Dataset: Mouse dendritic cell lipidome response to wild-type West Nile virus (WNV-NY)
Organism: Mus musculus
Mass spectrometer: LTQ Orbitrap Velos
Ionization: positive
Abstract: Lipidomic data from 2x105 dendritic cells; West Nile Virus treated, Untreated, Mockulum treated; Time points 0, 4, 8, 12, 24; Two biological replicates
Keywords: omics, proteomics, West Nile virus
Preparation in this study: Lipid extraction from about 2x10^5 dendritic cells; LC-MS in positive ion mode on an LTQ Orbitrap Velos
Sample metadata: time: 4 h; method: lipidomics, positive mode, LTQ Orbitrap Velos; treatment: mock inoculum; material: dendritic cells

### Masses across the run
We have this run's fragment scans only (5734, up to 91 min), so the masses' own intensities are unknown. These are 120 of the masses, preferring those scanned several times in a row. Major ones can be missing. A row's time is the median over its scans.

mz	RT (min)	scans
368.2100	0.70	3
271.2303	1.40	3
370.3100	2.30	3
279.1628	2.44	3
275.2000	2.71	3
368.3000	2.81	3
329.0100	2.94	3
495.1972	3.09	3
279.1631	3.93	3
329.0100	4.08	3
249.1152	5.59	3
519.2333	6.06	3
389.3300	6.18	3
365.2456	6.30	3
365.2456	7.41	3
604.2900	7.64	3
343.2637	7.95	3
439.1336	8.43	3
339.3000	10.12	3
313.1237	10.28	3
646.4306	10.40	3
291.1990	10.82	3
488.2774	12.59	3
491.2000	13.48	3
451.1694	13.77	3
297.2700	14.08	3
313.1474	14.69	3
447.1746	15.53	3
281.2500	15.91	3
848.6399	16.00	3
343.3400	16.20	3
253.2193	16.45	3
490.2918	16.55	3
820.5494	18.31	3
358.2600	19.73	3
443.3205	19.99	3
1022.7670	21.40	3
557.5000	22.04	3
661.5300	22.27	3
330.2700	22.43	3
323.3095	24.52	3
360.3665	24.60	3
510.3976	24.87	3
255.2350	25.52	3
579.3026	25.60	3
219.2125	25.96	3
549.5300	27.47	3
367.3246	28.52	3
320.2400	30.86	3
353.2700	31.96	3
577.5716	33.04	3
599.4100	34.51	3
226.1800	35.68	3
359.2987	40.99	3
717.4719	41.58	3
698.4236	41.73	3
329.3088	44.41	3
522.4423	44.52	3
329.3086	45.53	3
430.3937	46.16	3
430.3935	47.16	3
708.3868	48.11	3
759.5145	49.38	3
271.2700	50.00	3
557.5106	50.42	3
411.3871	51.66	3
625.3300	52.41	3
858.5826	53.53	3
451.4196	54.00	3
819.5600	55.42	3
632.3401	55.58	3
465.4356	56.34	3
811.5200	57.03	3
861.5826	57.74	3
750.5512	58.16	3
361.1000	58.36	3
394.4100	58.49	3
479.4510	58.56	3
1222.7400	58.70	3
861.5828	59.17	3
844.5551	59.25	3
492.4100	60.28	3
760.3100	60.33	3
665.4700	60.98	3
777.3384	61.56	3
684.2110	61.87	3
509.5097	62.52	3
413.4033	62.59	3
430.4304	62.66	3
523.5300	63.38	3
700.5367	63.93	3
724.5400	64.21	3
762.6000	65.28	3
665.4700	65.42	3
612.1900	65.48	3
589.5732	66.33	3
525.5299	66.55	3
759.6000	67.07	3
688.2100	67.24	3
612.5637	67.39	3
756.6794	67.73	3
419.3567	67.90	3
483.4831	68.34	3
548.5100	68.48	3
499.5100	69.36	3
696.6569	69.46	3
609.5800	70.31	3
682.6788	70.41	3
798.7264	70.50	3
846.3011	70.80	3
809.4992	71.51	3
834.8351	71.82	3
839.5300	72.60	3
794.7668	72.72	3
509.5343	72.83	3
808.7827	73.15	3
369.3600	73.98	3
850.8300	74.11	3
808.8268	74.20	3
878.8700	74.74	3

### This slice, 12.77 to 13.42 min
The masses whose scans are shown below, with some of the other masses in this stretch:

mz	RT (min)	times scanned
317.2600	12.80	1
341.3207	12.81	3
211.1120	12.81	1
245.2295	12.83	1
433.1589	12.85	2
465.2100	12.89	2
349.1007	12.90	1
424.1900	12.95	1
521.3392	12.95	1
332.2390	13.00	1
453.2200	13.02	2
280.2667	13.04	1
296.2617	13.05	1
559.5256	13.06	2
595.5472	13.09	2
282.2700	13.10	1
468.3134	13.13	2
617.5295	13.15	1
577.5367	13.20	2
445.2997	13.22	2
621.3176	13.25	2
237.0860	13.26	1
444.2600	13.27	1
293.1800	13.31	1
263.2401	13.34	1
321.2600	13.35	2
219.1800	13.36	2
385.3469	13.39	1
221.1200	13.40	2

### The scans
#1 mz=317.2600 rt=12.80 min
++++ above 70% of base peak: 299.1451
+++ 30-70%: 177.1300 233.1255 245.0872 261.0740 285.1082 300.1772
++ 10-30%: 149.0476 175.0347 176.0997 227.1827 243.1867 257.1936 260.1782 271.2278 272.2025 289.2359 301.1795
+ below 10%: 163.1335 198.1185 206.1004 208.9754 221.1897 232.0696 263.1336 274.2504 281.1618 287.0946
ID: Precursor loses C2H7N to 272.2025.

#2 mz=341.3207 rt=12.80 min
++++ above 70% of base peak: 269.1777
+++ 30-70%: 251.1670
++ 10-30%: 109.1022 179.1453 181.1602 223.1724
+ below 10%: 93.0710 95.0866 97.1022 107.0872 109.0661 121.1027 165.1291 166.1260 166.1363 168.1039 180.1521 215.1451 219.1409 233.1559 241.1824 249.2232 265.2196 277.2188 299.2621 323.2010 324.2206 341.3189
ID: Low-mass fragments fit 121.1027 C9H13+, 109.1022 C8H13+, 97.1022 C7H13+, 95.0866 C7H11+.

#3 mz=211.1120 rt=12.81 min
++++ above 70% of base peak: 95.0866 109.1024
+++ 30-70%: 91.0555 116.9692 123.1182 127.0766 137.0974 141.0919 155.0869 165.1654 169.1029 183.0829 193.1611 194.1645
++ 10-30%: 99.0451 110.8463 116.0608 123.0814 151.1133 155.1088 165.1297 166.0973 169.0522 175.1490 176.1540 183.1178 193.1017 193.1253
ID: Precursor loses H2O to 193.1017, CO to 183.1178. Ranked ion formulas (unconfirmed): C15H15O+ 0.68. Under C15H15O+: fragments: 183.1178 C14H15+, 183.0829 C13H11O+, 169.1029 C13H13+, 155.0869 C12H11+, 123.0814 C8H11O+, 95.0866 C7H11+, 91.0555 C7H7+.

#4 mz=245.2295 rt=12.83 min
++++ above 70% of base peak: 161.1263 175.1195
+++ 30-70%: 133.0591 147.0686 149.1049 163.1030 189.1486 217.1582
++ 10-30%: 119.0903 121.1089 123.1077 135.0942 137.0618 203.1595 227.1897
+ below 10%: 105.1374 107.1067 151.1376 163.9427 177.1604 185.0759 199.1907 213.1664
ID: Tentative composition C18H29+. This scan alone may not settle the call. Much of the strong signal is not assigned to this ion.

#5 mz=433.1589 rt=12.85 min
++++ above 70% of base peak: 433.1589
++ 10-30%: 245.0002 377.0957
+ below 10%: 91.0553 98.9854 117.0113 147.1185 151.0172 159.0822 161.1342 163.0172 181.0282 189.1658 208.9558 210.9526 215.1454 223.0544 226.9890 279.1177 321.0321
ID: Precursor loses C4H8 to 377.0957. Low-mass fragments fit 161.1342 C12H17+, 147.1185 C11H15+.

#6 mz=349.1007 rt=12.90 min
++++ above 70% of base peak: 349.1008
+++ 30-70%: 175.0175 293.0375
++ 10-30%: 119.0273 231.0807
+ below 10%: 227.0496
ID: Precursor loses C4H8 to 293.0375. Ranked ion formulas (unconfirmed): C13H22N2O5PS+ 0.15.

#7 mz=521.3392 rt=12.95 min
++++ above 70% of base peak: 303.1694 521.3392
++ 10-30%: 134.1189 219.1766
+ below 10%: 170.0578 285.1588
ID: Low-mass fragments fit 134.1189 C6H16NO2+. Ranked ion formulas (unconfirmed): C27H45N4O6+ 0.13.

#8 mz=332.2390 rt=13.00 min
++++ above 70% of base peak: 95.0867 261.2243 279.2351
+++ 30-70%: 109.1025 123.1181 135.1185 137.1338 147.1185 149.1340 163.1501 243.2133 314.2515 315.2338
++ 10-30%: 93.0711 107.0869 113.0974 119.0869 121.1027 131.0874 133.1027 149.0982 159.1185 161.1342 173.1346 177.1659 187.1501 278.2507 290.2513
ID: Low-mass fragments fit 173.1346 C13H17+, 163.1501 C12H19+, 161.1342 C12H17+, 159.1185 C12H15+, 149.1340 C11H17+, 147.1185 C11H15+, 137.1338 C10H17+, 135.1185 C10H15+, 133.1027 C10H13+, 131.0874 C10H11+, 123.1181 C9H15+, 121.1027 C9H13+, 119.0869 C9H11+, 109.1025 C8H13+, 107.0869 C8H11+, 95.0867 C7H11+, 93.0711 C7H9+.

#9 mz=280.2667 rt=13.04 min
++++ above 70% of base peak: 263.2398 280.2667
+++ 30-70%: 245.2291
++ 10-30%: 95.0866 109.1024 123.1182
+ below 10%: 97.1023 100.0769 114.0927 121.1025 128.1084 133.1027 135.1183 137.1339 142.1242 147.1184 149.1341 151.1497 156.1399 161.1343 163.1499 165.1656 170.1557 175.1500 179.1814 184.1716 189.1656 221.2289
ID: Probably FA 18:2 amide, C18H33NO, as [M+H]+.
Assigned peaks:
280.2667 C18H34NO+ (precursor)
263.2398 C18H31O+ loss of NH3
245.2291 C18H29+ loss of H2O + NH3
221.2289 C16H29+ loss of C2H5NO
184.1716 C11H22NO+ loss of C7H12
179.1814 C13H23+ loss of C5H11NO
170.1557 C10H20NO+ loss of C8H14
165.1656 C12H21+ loss of C6H13NO
163.1499 C12H19+ loss of C6H15NO
156.1399 C9H18NO+ loss of C9H16
151.1497 C11H19+ loss of C7H15NO
149.1341 C11H17+ loss of C7H17NO
147.1184 C11H15+
142.1242 C8H16NO+ loss of C10H18
137.1339 C10H17+ loss of C8H17NO
135.1183 C10H15+ loss of C8H19NO
133.1027 C10H13+
128.1084 C7H14NO+ loss of C11H20
123.1182 C9H15+ loss of C9H19NO
121.1025 C9H13+ loss of C9H21NO
114.0927 C6H12NO+ loss of C12H22
109.1024 C8H13+ loss of C10H21NO
100.0769 C5H10NO+ loss of C13H24
97.1023 C7H13+ loss of C11H21NO
95.0866 C7H11+ loss of C11H23NO

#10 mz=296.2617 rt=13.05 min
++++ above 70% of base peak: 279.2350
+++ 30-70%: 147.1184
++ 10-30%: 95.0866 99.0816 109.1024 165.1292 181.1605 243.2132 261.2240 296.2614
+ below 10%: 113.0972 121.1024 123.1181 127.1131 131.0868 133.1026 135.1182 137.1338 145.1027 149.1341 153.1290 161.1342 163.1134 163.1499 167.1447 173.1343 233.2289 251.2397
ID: Composition C18H34NO2+; not identified further.
Assigned peaks:
296.2614 C18H34NO2+ (precursor)
279.2350 C18H31O2+ loss of NH3
261.2240 C18H29O+ loss of H2O + NH3
251.2397 C17H31O+ loss of CH3NO
243.2132 C18H27+ loss of 2 H2O + NH3
233.2289 C17H29+ loss of CH5NO2
181.1605 C12H21O+ loss of C6H13NO
167.1447 C11H19O+ loss of C7H15NO
165.1292 C11H17O+ loss of C7H17NO
163.1499 C12H19+ loss of C6H15NO2
161.1342 C12H17+
153.1290 C10H17O+ loss of C8H17NO
149.1341 C11H17+ loss of C7H17NO2
147.1184 C11H15+
145.1027 C11H13+
137.1338 C10H17+ loss of C8H17NO2
135.1182 C10H15+ loss of C8H19NO2
123.1181 C9H15+ loss of C9H19NO2
121.1024 C9H13+ loss of C9H21NO2
109.1024 C8H13+ loss of C10H21NO2
99.0816 C6H11O+ loss of C12H23NO
95.0866 C7H11+

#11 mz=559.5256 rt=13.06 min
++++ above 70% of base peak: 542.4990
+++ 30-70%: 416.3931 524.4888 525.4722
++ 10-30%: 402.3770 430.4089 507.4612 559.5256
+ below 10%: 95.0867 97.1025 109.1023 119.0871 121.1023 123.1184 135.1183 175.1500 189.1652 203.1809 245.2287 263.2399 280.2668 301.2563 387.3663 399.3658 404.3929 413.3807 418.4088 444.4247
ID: Tentative composition C36H67N2O2+.
Assigned peaks:
559.5256 C36H67N2O2+ (precursor)
542.4990 C36H64NO2+ loss of NH3
524.4888 C36H62NO+ loss of H2O + NH3
444.4247 C30H54NO+ loss of C6H13NO
430.4089 C29H52NO+ loss of C7H15NO
416.3931 C28H50NO+ loss of C8H17NO
413.3807 C29H49O+ loss of C7H18N2O
402.3770 C27H48NO+ loss of C9H19NO
399.3658 C28H47O+ loss of C8H20N2O
280.2668 C18H34NO+
263.2399 C18H31O+
245.2287 C18H29+
95.0867 C7H11+

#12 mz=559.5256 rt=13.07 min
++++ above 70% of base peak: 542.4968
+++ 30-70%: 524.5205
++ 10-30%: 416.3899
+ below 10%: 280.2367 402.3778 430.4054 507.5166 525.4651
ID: Tentative composition C36H67N2O2+.
Assigned peaks:
542.4968 C36H64NO2+ loss of NH3
402.3778 C27H48NO+ loss of C9H19NO

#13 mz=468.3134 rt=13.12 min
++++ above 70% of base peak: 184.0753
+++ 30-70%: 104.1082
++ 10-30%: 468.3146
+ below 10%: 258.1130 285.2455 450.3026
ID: LPC 14:0, C22H46NO7P, [M+H]+; lysophosphatidylcholine by its class-specific fragments.
Assigned peaks:
468.3146 C22H47NO7P+ (precursor)
450.3026 C22H45NO6P+ loss of H2O
184.0753 C5H15NO4P+
104.1082 C5H14NO+

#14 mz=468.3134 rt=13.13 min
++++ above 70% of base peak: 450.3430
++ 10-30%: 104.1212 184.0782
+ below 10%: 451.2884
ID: Tentative composition C22H47NO7P+. Much of the strong signal is not assigned to this ion.

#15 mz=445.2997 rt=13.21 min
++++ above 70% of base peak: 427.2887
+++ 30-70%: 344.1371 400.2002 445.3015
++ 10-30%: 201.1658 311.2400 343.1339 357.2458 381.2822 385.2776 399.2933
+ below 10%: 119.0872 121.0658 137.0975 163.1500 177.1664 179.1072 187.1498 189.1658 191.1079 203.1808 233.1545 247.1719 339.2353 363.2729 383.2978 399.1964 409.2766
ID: Ion C27H41O5+, likely [M+H]+ of C27H40O5; structure open.
Assigned peaks:
445.3015 C27H41O5+ (precursor)
427.2887 C27H39O4+ loss of H2O
409.2766 C27H37O3+ loss of 2 H2O
399.2933 C26H39O3+ loss of CH2O2
385.2776 C25H37O3+ loss of C2H4O2
383.2978 C26H39O2+ loss of CH2O3
381.2822 C26H37O2+ loss of CH2O2 + H2O
357.2458 C23H33O3+ loss of C4H8O2
311.2400 C22H31O+ loss of C5H10O4
247.1719 C16H23O2+ loss of C11H18O3
203.1808 C15H23+
201.1658 C15H21+
189.1658 C14H21+
187.1498 C14H19+

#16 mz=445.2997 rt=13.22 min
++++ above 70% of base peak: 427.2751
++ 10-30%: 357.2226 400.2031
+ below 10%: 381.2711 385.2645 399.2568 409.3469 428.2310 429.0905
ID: Tentative composition C27H41O5+. This scan alone may not settle the call. Much of the strong signal is not assigned to this ion.

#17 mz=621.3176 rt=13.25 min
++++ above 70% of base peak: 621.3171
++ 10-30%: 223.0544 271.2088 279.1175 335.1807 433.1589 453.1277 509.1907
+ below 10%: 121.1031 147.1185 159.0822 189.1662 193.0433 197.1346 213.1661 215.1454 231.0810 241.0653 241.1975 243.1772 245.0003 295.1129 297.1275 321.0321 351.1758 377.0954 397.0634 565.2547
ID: Ion C33H51O7P2+, likely [M+H]+ of C33H50O7P2; structure open.
Assigned peaks:
621.3171 C33H51O7P2+ (precursor)
565.2547 C29H43O7P2+ loss of C4H8
509.1907 C25H35O7P2+ loss of C8H16
453.1277 C21H27O7P2+ loss of C12H24
433.1589 C19H31O7P2+ loss of C14H20
397.0634 C17H19O7P2+
377.0954 C15H23O7P2+
297.1275 C15H22O4P+
295.1129 C15H20O4P+
279.1175 C15H20O3P+
271.2088 C19H27O+
245.0003 C5H11O7P2+
243.1772 C17H23O+
241.1975 C18H25+
231.0810 C10H16O4P+
223.0544 C11H12O3P+
215.1454 C15H19O+
213.1661 C16H21+
159.0822 C11H11O+
147.1185 C11H15+

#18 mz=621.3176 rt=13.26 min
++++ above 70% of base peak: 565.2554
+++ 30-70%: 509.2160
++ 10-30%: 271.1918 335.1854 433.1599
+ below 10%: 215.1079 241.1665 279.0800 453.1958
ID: Ion C33H51O7P2+, likely [M+H]+ of C33H50O7P2; structure open. This scan alone may not settle the call.
Possible structures for C33H50O7P2 [M+H]+ (probability):
0.29 CC(C)(C)c1ccc(OP2OCC3(CO2)COP(=O)(Oc2ccc(C(C)(C)C)cc2C(C)(C)C)OC3)c(C(C)(C)C)c1
0.03 CC(C)(C)c1ccc(OP2(=O)OCC3(CO2)COP(=O)(c2ccc(C(C)(C)C)cc2C(C)(C)C)OC3)c(C(C)(C)C)c1 (in silico)
0.68 none of these
Assigned peaks:
565.2554 C29H43O7P2+ loss of C4H8
433.1599 C19H31O7P2+ loss of C14H20
335.1854 C26H23+
271.1918 C15H27O4+

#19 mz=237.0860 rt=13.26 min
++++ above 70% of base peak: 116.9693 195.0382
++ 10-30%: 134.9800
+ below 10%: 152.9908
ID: Likely calcium adduct ion: CaC8H21O3S+.

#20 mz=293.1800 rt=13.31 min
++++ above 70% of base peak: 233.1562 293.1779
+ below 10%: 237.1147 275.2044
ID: Tentative composition C17H25O4+.
Assigned peaks:
293.1779 C17H25O4+ (precursor)
237.1147 C13H17O4+ loss of C4H8
233.1562 C15H21O2+ loss of C2H4O2

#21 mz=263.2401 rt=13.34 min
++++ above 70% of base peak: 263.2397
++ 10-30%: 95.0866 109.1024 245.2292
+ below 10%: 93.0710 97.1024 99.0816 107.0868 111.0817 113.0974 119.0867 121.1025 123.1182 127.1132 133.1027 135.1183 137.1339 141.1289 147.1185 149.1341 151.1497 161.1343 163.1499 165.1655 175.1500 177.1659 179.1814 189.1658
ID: Composition C18H31O+; not identified further.
Assigned peaks:
263.2397 C18H31O+ (precursor)
245.2292 C18H29+ loss of H2O
189.1658 C14H21+ loss of C4H10O
179.1814 C13H23+ loss of C5H8O
177.1659 C13H21+ loss of C5H10O
175.1500 C13H19+ loss of C5H12O
165.1655 C12H21+ loss of C6H10O
163.1499 C12H19+ loss of C6H12O
161.1343 C12H17+ loss of C6H14O
151.1497 C11H19+ loss of C7H12O
149.1341 C11H17+ loss of C7H14O
147.1185 C11H15+ loss of C7H16O
141.1289 C9H17O+ loss of C9H14
137.1339 C10H17+ loss of C8H14O
135.1183 C10H15+ loss of C8H16O
133.1027 C10H13+ loss of C8H18O
127.1132 C8H15O+ loss of C10H16
123.1182 C9H15+ loss of C9H16O
121.1025 C9H13+ loss of C9H18O
119.0867 C9H11+ loss of C9H20O
113.0974 C7H13O+ loss of C11H18
111.0817 C7H11O+ loss of C11H20
109.1024 C8H13+ loss of C10H18O
107.0868 C8H11+ loss of C10H20O
99.0816 C6H11O+ loss of C12H20
97.1024 C7H13+ loss of C11H18O
95.0866 C7H11+ loss of C11H20O
93.0710 C7H9+ loss of C11H22O

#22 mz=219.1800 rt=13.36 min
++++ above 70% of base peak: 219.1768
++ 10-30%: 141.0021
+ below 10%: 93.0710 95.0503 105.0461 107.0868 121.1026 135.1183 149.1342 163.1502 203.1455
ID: No annotation.

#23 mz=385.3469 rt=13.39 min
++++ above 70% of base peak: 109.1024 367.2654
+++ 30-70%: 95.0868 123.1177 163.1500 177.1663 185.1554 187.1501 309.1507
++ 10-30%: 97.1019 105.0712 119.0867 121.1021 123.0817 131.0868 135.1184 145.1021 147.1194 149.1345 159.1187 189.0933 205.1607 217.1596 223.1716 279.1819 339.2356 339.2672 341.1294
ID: Low-mass fragments fit 163.1500 C12H19+, 159.1187 C12H15+, 149.1345 C11H17+, 147.1194 C11H15+, 145.1021 C11H13+, 135.1184 C10H15+, 131.0868 C10H11+, 123.1177 C9H15+, 121.1021 C9H13+, 119.0867 C9H11+, 109.1024 C8H13+, 105.0712 C8H9+, 97.1019 C7H13+, 95.0868 C7H11+.

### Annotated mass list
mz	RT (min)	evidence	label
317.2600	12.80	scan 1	unknown
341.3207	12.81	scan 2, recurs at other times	unknown (perhaps background, or a peak's tail)
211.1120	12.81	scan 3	unknown
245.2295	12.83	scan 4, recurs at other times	tentatively C18H29+ (the spectrum may be mixed) (perhaps background, or a peak's tail)
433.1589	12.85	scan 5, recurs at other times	unknown (perhaps background, or a peak's tail)
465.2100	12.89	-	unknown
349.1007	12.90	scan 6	unknown
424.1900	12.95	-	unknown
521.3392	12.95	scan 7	unknown
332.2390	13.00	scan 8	unknown
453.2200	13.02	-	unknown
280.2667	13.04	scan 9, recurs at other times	likely FA 18:2 amide, C18H33NO [M+H]+ (perhaps background, or a peak's tail)
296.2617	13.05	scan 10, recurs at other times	C18H34NO2+ (perhaps background, or a peak's tail)
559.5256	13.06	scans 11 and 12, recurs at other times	tentatively C36H67N2O2+ (perhaps background, or a peak's tail)
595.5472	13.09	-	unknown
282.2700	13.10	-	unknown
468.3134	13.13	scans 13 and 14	LPC 14:0, C22H46NO7P [M+H]+
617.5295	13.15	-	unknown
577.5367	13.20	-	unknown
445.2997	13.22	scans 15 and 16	probably C27H40O5 [M+H]+
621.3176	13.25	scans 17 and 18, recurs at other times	probably C33H50O7P2 [M+H]+ (perhaps background, or a peak's tail)
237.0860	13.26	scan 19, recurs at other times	probably a calcium adduct ion (perhaps background, or a peak's tail)
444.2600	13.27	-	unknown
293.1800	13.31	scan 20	tentatively C17H25O4+
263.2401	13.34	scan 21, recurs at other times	C18H31O+ (perhaps background, or a peak's tail)
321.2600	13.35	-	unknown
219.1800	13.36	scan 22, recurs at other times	unknown (perhaps background, or a peak's tail)
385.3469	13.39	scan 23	unknown
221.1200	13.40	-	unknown